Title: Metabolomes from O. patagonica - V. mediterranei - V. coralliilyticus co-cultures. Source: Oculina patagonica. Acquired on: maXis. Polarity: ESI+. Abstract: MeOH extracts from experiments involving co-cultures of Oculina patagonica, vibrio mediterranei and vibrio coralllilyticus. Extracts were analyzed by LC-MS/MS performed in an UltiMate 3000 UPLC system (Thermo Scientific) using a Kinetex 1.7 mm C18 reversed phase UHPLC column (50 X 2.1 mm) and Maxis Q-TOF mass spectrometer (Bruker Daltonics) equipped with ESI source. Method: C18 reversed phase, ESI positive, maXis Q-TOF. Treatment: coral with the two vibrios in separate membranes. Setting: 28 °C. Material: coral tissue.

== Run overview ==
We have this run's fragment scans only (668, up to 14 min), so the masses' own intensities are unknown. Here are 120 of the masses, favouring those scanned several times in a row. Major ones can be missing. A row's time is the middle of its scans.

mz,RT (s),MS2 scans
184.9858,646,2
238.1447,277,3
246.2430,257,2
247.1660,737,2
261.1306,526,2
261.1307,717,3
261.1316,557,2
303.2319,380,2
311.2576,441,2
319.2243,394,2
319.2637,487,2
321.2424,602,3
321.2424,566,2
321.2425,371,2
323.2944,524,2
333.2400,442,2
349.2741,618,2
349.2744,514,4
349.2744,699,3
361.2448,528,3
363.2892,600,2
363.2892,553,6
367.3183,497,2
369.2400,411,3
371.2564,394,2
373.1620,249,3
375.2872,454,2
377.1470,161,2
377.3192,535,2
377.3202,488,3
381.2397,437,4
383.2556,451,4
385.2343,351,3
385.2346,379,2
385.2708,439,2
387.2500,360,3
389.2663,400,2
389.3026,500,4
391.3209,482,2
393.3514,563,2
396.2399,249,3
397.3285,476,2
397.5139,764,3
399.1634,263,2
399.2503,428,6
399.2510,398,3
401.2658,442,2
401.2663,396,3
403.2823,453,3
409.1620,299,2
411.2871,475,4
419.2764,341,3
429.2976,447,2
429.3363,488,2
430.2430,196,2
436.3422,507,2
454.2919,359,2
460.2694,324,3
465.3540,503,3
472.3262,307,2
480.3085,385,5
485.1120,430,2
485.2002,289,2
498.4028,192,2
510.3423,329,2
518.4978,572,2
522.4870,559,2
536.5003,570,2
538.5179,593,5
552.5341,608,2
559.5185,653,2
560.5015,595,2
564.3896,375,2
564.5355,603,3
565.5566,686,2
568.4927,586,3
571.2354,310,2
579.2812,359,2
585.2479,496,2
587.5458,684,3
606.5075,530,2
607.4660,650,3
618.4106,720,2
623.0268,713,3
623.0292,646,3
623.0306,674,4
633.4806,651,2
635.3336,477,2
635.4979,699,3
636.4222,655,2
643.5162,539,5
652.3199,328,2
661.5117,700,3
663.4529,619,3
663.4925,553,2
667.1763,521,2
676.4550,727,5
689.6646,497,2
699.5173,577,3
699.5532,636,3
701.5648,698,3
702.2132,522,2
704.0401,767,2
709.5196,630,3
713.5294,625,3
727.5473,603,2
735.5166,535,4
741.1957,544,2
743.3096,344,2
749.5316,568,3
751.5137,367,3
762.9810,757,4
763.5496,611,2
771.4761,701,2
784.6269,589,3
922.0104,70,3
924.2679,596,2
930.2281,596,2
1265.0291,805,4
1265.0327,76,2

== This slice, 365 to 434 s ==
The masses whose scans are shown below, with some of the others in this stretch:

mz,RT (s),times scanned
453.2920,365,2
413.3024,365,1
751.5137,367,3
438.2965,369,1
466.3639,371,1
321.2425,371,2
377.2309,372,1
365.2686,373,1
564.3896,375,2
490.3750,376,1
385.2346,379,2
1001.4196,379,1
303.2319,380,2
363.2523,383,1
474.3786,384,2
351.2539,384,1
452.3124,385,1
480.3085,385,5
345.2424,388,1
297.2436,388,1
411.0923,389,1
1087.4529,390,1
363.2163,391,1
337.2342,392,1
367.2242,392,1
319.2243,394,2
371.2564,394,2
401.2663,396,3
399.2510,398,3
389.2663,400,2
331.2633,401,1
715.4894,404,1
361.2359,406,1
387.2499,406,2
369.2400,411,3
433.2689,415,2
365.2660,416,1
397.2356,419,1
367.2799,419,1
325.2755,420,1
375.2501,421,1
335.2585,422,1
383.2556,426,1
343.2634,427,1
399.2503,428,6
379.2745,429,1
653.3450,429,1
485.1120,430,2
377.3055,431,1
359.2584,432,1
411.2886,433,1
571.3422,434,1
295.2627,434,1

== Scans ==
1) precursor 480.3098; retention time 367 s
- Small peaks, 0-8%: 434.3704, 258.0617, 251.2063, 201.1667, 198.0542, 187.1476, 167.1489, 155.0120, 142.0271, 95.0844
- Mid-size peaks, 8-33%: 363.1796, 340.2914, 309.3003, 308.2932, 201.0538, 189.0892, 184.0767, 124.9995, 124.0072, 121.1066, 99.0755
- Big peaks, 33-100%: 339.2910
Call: Ion formula probably C23H47NO7P+. Estimated probability 0.87. Likely class: Glycerophospholipids.
Peak assignments:
  95.0844 = C7H11+
  124.9995 = C2H6O4P+
  142.0271 = C2H9NO4P+
  184.0767 = C12H10NO+
  187.1476 = C14H19+
  308.2932 = C20H38NO+
  339.2910 = C21H39O3+

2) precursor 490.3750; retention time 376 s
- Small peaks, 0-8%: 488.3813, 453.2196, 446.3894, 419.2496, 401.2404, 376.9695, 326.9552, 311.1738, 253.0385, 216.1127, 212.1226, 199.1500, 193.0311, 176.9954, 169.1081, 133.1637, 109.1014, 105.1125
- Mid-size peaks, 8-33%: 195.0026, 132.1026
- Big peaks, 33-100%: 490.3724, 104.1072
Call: Likely LDGCC 16:0, CCCCCCCCCCCCCCCC(=O)OCC(O)COC(OCC[N+](C)(C)C)C(=O)[O-] or a close isomer (C26H51NO7, [M+H]+). Estimated probability 0.75.
Candidates, with the chance of each:
  15% LDGCC 16:0, CCCCCCCCCCCCCCCC(=O)OCC(O)COC(OCC[N+](C)(C)C)C(=O)[O-] as [M+H]+
  6% LDGCC 16:0, CCCCCCCCCCCCCCCC(=O)OCC(O)COC(OCC[N+](C)(C)C)C(=O)O as [M]+
  79% not listed
Peak assignments:
  104.1072 = C5H14NO+
  109.1014 = C8H13+
  132.1026 = C6H14NO2+
  199.1500 = C15H19+
  490.3724 = C26H52NO7+ precursor

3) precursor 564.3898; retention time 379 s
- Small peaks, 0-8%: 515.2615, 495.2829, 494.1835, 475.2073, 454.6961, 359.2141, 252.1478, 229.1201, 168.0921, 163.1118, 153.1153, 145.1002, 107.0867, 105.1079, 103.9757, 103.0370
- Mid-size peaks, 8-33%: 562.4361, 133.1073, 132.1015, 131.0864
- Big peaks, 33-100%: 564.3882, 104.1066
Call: Likely LDGCC 22:5, CCC=CCC=CCC=CCC=CCC=CCCCCCC(=O)OCC(O)COC(OCC[N+](C)(C)C)C(=O)[O-] or a close isomer (C32H53NO7, [M+H]+). Estimated probability 0.75.
Candidates for C32H53NO7 [M+H]+, with the chance of each:
  14% LDGCC 22:5, CCC=CCC=CCC=CCC=CCC=CCCCCCC(=O)OCC(O)COC(OCC[N+](C)(C)C)C(=O)[O-]
  86% not listed
Peak assignments:
  104.1066 = C5H14NO+
  107.0867 = C8H11+
  131.0864 = C10H11+
  132.1015 = C6H14NO2+
  145.1002 = C11H13+
  163.1118 = C11H15O+
  564.3882 = C32H54NO7+ precursor

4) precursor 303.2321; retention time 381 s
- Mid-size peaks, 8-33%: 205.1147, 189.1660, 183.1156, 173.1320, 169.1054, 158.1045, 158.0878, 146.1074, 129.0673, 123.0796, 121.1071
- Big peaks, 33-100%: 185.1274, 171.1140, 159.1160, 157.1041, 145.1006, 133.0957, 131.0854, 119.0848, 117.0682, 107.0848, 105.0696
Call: Ion formula C20H31O2+; adduct and structure open. Much of the strong signal is not assigned to this ion.

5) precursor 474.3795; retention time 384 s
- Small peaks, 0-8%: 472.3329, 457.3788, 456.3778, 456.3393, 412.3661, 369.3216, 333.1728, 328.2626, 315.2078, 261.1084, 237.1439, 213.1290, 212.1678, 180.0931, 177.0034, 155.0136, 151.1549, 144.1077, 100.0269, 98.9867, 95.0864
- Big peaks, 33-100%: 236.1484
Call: Ion formula probably C26H52NO6+. Estimated probability 0.60.
Peak assignments:
  236.1484 = C10H22NO5+

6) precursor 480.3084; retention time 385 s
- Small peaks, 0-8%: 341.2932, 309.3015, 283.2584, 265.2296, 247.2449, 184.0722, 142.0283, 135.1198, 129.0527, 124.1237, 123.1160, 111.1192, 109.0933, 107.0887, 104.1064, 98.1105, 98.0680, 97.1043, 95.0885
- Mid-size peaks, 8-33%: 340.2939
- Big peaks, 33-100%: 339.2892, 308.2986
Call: lysophosphatidylethanolamine; LPE 18:1; C23H46NO7P; [M+H]+. Double-bond position and branching are not determined.
Peak assignments:
  339.2892 = C21H39O3+

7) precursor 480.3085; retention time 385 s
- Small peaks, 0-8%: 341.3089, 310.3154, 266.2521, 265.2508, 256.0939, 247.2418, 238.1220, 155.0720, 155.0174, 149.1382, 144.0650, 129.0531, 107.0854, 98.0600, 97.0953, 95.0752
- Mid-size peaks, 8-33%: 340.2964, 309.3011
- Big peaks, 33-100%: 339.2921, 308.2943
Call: [M+H]+ of LPE 18:1, C23H46NO7P (rule-based lipid annotation).
Peak assignments:
  247.2418 = C18H31+
  265.2508 = C18H33O+
  308.2943 = C20H38NO+
  339.2921 = C21H39O3+

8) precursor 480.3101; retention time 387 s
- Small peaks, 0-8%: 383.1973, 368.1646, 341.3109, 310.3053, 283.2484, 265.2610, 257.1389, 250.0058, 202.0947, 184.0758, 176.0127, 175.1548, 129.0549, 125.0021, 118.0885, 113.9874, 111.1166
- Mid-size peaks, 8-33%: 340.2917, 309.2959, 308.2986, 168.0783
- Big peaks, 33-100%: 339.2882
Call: Ion formula C23H47NO7P+; adduct and structure open. Estimated probability 0.98. Likely class: Glycerophospholipids.
Peak assignments:
  129.0549 = C6H9O3+
  168.0783 = C5H15NO3P+
  184.0758 = C12H10NO+
  339.2882 = C21H39O3+

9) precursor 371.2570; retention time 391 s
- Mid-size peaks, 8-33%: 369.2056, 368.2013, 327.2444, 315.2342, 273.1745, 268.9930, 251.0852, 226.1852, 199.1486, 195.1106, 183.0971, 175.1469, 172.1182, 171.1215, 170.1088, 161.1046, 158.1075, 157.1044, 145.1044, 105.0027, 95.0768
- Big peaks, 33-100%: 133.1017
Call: Ion formula probably C24H35O3+. Much of the strong signal is not assigned to this ion.

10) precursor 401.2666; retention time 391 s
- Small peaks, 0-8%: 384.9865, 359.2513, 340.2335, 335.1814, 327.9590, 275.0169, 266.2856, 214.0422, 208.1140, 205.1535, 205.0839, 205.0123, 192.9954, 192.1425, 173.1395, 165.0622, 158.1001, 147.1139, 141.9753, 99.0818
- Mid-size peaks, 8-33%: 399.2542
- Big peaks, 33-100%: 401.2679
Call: Low-mass fragments fit 99.0818 C6H11O+.

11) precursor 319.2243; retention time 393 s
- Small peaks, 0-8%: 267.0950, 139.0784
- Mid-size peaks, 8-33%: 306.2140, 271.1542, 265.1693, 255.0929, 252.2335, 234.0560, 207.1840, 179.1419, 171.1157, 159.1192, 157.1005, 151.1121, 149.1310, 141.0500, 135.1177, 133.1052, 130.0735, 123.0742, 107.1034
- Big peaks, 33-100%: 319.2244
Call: Ion formula probably C20H31O3+. A better scan would help confirm this.

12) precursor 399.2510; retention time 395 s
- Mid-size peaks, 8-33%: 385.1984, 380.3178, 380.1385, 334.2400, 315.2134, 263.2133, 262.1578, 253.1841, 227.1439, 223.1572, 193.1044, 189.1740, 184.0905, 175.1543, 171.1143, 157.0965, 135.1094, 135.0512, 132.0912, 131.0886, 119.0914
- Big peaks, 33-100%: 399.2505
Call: Ion formula probably C23H36NaO4+. This ion alone may not settle the call. Much of the strong signal is not assigned to this ion.

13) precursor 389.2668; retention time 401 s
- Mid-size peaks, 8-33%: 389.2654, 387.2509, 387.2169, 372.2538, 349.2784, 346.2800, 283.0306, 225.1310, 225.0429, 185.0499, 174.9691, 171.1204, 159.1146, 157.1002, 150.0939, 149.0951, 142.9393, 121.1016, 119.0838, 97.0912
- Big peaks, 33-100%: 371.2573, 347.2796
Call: Ion formula probably C24H37O4+. Much of the strong signal is not assigned to this ion.

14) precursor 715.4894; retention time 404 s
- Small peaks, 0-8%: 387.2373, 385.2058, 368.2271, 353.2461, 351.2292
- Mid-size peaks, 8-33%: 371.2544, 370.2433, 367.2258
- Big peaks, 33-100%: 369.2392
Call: Ranked ion formulas (unconfirmed): C39H72O9P+, score 0.33.

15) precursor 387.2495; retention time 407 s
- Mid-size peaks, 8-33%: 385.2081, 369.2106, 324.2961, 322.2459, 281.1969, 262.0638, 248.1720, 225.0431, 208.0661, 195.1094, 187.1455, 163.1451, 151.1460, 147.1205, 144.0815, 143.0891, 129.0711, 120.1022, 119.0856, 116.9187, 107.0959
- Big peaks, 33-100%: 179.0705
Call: Ion formula probably C22H36NaO4+. A better scan would help confirm this. Much of the strong signal is not assigned to this ion.

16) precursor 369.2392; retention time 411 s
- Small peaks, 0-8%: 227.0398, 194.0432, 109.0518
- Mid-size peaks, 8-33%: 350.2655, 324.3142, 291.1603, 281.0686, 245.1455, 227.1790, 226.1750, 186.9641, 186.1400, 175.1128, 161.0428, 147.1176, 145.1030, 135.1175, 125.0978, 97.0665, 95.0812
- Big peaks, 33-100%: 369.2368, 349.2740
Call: Low-mass fragments fit 147.1176 C11H15+, 135.1175 C10H15+.

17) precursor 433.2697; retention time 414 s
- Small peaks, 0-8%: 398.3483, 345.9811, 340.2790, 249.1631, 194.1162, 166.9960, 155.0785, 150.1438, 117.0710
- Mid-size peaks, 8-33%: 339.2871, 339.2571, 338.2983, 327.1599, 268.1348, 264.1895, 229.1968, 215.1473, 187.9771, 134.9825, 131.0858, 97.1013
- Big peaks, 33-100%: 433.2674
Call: Ion formula probably C20H43NaO6P+. This ion alone may not settle the call.

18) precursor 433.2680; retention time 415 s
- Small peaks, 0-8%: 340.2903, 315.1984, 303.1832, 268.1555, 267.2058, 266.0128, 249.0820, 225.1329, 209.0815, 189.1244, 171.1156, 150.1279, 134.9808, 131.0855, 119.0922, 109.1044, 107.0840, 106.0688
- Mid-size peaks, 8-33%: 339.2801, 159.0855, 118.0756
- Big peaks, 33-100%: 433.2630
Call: Low-mass fragments fit 150.1279 C10H16N+, 131.0855 C10H11+.

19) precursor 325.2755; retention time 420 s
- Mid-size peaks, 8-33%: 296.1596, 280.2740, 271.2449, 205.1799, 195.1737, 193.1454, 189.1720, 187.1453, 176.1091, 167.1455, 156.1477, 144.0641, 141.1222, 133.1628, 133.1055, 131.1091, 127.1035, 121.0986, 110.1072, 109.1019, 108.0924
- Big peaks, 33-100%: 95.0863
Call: Ion formula probably C20H37O3+. A better scan would help confirm this. Much of the strong signal is not assigned to this ion.

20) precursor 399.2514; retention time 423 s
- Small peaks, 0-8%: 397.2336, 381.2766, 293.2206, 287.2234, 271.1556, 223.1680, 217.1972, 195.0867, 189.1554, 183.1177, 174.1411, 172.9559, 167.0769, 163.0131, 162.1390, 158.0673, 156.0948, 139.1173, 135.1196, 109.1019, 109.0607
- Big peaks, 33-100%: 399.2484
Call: Ion formula probably C23H36NaO4+. A better scan would help confirm this.

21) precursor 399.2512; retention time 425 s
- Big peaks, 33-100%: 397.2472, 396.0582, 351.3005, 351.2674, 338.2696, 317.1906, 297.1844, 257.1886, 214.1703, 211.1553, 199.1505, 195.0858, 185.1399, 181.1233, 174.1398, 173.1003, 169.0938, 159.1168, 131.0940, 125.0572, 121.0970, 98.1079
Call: Ion formula probably C23H36NaO4+. A better scan would help confirm this.

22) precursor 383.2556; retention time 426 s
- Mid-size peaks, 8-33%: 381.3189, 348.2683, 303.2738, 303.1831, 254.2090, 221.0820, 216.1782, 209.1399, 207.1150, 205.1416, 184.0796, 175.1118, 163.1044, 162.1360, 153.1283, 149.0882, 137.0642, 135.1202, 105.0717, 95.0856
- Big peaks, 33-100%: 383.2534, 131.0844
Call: Low-mass fragments fit 153.1283 C10H17O+, 95.0856 C7H11+.

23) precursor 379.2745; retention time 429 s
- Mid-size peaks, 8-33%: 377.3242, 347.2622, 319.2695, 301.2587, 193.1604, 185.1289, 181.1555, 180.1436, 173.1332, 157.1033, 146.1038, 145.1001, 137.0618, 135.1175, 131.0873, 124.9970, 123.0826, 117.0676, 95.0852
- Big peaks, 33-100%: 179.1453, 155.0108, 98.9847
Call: Low-mass fragments fit 173.1332 C13H17+, 135.1175 C10H15+.

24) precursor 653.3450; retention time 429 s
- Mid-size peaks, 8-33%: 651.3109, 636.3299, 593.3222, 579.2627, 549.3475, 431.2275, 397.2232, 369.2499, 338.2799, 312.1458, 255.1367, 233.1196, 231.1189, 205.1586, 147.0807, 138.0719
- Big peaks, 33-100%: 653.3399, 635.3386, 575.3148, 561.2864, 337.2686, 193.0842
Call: Precursor loses H2O to 635.3386, C2H4O2 to 593.3222.

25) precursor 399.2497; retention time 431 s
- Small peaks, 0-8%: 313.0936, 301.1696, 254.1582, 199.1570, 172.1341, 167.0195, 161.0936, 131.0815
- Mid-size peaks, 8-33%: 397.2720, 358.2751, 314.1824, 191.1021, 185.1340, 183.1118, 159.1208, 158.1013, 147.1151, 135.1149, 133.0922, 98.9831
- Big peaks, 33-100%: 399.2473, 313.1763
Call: Ion formula probably C23H36NaO4+. A better scan would help confirm this.

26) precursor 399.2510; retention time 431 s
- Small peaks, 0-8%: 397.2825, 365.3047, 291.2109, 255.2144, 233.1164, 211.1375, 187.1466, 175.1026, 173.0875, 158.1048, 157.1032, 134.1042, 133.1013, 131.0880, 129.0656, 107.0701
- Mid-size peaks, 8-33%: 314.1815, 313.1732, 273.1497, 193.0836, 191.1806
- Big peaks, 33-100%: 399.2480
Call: Ion formula probably C23H36NaO4+. A better scan would help confirm this.

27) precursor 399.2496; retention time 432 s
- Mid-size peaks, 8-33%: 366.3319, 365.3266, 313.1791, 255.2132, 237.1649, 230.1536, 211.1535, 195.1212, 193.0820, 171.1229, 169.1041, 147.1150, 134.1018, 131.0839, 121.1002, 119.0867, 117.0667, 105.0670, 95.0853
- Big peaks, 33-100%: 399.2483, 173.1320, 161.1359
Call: Ion formula probably C23H36NaO4+. A better scan would help confirm this.

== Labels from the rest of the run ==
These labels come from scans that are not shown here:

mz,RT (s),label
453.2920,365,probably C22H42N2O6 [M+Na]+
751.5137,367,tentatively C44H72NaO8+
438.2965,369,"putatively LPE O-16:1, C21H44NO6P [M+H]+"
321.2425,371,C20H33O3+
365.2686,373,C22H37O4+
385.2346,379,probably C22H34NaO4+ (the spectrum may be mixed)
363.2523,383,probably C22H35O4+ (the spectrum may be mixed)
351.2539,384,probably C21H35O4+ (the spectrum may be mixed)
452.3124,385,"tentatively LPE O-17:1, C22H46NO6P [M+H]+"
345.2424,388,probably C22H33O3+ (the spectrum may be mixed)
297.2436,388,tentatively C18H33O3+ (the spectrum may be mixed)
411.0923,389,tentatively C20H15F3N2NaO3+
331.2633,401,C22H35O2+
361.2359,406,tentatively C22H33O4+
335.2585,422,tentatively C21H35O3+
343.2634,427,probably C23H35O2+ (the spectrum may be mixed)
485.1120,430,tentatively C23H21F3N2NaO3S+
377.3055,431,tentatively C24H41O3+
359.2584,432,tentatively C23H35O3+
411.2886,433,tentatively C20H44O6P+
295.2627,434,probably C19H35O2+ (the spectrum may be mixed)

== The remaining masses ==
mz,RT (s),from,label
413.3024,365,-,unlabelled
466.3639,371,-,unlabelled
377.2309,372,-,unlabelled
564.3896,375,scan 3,"likely LDGCC 22:5 or an isomer, C32H53NO7 [M+H]+"
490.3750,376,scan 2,"likely LDGCC 16:0 or an isomer, C26H51NO7 [M+H]+"
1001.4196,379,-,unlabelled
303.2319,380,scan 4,probably C20H31O2+ (the spectrum may be mixed)
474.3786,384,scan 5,tentatively C26H52NO6+
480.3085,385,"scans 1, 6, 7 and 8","LPE 18:1, C23H46NO7P [M+H]+"
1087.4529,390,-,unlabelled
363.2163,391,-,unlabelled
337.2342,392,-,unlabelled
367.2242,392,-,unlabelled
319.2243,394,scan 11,tentatively C20H31O3+
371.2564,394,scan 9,tentatively C24H35O3+ (the spectrum may be mixed)
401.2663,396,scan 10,unlabelled
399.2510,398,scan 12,tentatively C23H36NaO4+ (the spectrum may be mixed)
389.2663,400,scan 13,tentatively C24H37O4+ (the spectrum may be mixed)
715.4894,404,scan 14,unlabelled
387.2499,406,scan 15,tentatively C22H36NaO4+ (the spectrum may be mixed)
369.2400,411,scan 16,unlabelled
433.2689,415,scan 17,tentatively C20H43NaO6P+
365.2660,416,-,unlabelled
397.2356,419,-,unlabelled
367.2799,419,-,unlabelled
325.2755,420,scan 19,tentatively C20H37O3+ (the spectrum may be mixed)
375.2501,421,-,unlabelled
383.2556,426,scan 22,unlabelled
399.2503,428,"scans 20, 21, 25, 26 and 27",tentatively C23H36NaO4+
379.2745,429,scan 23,unlabelled
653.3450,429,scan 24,unlabelled
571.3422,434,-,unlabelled